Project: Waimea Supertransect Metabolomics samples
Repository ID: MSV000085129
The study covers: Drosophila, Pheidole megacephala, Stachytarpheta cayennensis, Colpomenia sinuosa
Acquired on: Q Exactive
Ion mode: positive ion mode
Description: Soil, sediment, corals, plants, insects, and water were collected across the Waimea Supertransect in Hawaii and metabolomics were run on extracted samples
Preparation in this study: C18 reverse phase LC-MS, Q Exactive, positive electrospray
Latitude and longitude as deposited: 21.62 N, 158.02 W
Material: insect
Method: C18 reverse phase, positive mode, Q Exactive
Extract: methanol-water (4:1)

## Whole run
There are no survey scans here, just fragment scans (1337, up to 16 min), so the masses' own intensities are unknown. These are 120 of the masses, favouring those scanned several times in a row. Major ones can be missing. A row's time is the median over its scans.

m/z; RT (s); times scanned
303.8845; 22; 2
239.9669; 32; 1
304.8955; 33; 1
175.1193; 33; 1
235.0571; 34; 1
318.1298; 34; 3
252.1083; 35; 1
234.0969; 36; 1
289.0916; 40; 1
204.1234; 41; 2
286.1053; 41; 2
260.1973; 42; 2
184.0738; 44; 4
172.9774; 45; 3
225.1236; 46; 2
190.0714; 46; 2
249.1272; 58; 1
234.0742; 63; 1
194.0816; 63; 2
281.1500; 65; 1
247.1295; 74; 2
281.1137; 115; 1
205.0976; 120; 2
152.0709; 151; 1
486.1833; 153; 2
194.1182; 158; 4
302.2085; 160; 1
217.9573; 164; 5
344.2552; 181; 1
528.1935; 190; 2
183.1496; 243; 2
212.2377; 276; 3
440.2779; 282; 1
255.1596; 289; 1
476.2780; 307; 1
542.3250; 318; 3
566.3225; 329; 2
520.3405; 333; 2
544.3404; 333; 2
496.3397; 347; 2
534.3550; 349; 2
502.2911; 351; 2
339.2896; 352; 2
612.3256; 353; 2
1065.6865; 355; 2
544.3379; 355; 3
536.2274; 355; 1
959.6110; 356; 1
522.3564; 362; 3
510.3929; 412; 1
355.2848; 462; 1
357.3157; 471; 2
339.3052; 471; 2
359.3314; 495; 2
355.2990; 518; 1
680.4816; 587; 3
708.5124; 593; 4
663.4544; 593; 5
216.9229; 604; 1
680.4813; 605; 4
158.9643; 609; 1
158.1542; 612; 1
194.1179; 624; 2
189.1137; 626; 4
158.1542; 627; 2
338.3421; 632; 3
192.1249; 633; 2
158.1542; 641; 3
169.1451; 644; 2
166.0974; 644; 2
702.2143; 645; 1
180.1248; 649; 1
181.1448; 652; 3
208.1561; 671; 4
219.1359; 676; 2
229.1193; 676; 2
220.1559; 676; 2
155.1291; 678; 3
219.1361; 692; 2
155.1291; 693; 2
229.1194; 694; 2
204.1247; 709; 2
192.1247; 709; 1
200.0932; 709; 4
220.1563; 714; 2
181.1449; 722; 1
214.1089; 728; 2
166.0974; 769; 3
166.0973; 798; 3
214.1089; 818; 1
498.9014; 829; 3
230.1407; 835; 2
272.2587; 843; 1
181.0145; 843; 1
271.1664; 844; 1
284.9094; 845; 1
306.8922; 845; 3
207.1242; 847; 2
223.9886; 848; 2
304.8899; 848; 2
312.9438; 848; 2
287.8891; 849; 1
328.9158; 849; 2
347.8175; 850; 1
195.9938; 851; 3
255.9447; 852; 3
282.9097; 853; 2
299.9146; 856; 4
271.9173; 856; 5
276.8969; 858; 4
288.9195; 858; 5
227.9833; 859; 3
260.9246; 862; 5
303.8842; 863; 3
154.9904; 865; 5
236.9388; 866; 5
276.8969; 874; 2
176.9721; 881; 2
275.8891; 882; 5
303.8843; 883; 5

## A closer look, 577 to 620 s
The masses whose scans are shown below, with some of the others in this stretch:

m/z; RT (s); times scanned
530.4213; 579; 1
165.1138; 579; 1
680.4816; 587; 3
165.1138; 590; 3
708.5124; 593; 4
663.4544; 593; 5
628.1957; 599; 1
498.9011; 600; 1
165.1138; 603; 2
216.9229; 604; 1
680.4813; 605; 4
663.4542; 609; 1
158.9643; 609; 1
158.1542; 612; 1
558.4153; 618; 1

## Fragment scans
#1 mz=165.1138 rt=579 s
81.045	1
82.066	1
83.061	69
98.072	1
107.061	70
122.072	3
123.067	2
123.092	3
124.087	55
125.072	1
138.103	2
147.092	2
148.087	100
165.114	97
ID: Composition C8H13N4+; not identified further.
Peak formulas, by exact mass: 83.061 C4H7N2+ loss of C4H6N2 | 107.061 C6H7N2+ loss of C2H6N2 | 124.087 C6H10N3+ loss of C2H3N | 148.087 C8H10N3+ loss of NH3 | 165.114 precursor

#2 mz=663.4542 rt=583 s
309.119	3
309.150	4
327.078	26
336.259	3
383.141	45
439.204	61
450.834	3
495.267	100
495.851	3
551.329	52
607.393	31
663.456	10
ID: [M+H]+, C42H63O4P, CC(C)(C)c1ccc(OP(=O)(Oc2ccc(C(C)(C)C)cc2C(C)(C)C)Oc2ccc(C(C)(C)C)cc2C(C)(C)C)c(C(C)(C)C)c1, Tris(2,4-di-tert-butylphenyl)phosphate [level 2]. Belongs to Organic phosphoric acids and derivatives.
Peak formulas, by exact mass: 383.141 C22H24O4P+ | 495.267 C30H40O4P+ | 551.329 C34H48O4P+ | 607.393 C38H56O4P+ loss of C4H8 | 663.456 precursor

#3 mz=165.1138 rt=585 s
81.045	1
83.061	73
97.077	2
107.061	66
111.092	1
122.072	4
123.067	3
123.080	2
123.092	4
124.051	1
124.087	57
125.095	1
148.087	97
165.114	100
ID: Composition C8H13N4+; not identified further.
Peak formulas, by exact mass: 83.061 C4H7N2+ loss of C4H6N2 | 107.061 C6H7N2+ loss of C2H6N2 | 122.072 C6H8N3+ loss of C2H5N | 124.087 C6H10N3+ loss of C2H3N | 148.087 C8H10N3+ loss of NH3 | 165.114 precursor

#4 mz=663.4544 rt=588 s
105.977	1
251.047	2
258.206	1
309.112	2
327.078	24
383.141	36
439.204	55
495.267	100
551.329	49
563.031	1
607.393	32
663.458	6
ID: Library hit: Tris(2,4-di-tert-butylphenyl)phosphate; C42H63O4P; [M+H]+; CC(C)(C)c1ccc(OP(=O)(Oc2ccc(C(C)(C)C)cc2C(C)(C)C)Oc2ccc(C(C)(C)C)cc2C(C)(C)C)c(C(C)(C)C)c1. (Organic acids and derivatives > Organic phosphoric acids and derivatives).
Peak formulas, by exact mass: 439.204 C26H32O4P+ | 495.267 C30H40O4P+ | 551.329 C34H48O4P+ | 607.393 C38H56O4P+ loss of C4H8 | 663.458 precursor

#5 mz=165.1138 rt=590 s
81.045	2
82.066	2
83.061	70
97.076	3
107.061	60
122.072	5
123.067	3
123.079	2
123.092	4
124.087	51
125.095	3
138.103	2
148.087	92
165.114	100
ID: Composition C8H13N4+; not identified further.
Peak formulas, by exact mass: 83.061 C4H7N2+ loss of C4H6N2 | 107.061 C6H7N2+ loss of C2H6N2 | 122.072 C6H8N3+ loss of C2H5N | 123.092 C7H11N2+ loss of CH2N2 | 124.087 C6H10N3+ loss of C2H3N | 148.087 C8H10N3+ loss of NH3 | 165.114 precursor

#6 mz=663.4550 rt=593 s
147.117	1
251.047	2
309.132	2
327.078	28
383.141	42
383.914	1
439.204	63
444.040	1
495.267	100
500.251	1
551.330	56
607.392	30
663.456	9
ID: C42H63O4P, seen as [M+H]+. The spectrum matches Tris(2,4-di-tert-butylphenyl)phosphate, CC(C)(C)c1ccc(OP(=O)(Oc2ccc(C(C)(C)C)cc2C(C)(C)C)Oc2ccc(C(C)(C)C)cc2C(C)(C)C)c(C(C)(C)C)c1 (MSI level 2). Compound class: Organic acids and derivatives / Organic phosphoric acids and derivatives.
Peak formulas, by exact mass: 383.141 C22H24O4P+ | 439.204 C26H32O4P+ | 495.267 C30H40O4P+ | 551.330 C34H48O4P+ | 607.392 C38H56O4P+ loss of C4H8 | 663.456 precursor

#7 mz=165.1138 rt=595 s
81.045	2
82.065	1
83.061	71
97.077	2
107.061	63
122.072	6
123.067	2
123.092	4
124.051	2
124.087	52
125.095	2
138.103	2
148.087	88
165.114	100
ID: Composition C8H13N4+; not identified further.
Peak formulas, by exact mass: 83.061 C4H7N2+ loss of C4H6N2 | 107.061 C6H7N2+ loss of C2H6N2 | 122.072 C6H8N3+ loss of C2H5N | 123.092 C7H11N2+ loss of CH2N2 | 124.087 C6H10N3+ loss of C2H3N | 148.087 C8H10N3+ loss of NH3 | 165.114 precursor

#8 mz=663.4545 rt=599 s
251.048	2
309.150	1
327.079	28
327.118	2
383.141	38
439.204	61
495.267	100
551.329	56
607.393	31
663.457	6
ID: Level 2: Tris(2,4-di-tert-butylphenyl)phosphate | C42H63O4P | [M+H]+ | CC(C)(C)c1ccc(OP(=O)(Oc2ccc(C(C)(C)C)cc2C(C)(C)C)Oc2ccc(C(C)(C)C)cc2C(C)(C)C)c(C(C)(C)C)c1. (Organic phosphoric acids and derivatives).
Peak formulas, by exact mass: 383.141 C22H24O4P+ | 439.204 C26H32O4P+ | 495.267 C30H40O4P+ | 551.329 C34H48O4P+ | 607.393 C38H56O4P+ loss of C4H8 | 663.457 precursor

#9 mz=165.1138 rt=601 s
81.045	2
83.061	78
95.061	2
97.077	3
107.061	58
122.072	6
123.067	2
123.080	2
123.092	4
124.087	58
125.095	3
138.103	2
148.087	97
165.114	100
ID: Composition C8H13N4+; not identified further.
Peak formulas, by exact mass: 83.061 C4H7N2+ loss of C4H6N2 | 107.061 C6H7N2+ loss of C2H6N2 | 122.072 C6H8N3+ loss of C2H5N | 123.092 C7H11N2+ loss of CH2N2 | 124.087 C6H10N3+ loss of C2H3N | 148.087 C8H10N3+ loss of NH3 | 165.114 precursor

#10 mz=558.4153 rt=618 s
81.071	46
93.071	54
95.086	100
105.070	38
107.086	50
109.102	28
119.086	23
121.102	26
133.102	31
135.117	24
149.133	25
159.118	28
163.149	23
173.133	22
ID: Tentative composition C34H56NO5+.
Peak formulas, by exact mass: 81.071 C6H9+ | 93.071 C7H9+ | 95.086 C7H11+ | 105.070 C8H9+ | 107.086 C8H11+ | 109.102 C8H13+ | 119.086 C9H11+ | 121.102 C9H13+ | 133.102 C10H13+ | 135.117 C10H15+ | 149.133 C11H17+ | 159.118 C12H15+ | 163.149 C12H19+ | 173.133 C13H17+

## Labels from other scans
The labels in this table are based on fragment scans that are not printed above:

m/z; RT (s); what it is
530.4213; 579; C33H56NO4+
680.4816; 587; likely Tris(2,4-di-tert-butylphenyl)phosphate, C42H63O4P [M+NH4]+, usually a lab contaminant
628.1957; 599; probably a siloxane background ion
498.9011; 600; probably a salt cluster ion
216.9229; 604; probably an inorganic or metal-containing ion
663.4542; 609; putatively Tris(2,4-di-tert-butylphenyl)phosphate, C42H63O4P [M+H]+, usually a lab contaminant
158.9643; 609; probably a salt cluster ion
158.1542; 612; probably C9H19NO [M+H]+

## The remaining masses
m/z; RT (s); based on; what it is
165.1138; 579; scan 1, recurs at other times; C8H13N4+ (perhaps background, or a peak's tail)
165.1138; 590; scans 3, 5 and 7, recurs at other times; C8H13N4+ (perhaps background, or a peak's tail)
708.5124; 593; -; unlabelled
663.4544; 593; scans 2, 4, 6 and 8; putatively Tris(2,4-di-tert-butylphenyl)phosphate, C42H63O4P [M+H]+, usually a lab contaminant
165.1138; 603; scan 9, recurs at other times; C8H13N4+ (perhaps background, or a peak's tail)
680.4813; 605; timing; probably [M+NH4]+ of the molecule that gives 663.4542 (putatively Tris(2,4-di-tert-butylphenyl)phosphate), usually a lab contaminant
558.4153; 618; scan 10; tentatively C34H56NO5+

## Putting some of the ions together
- At 609 s, 2 masses probably come from one molecule, putatively Tris(2,4-di-tert-butylphenyl)phosphate (C42H63O4P), usually a lab contaminant: 663.4542 [M+H]+ and 680.4813 [M+NH4]+.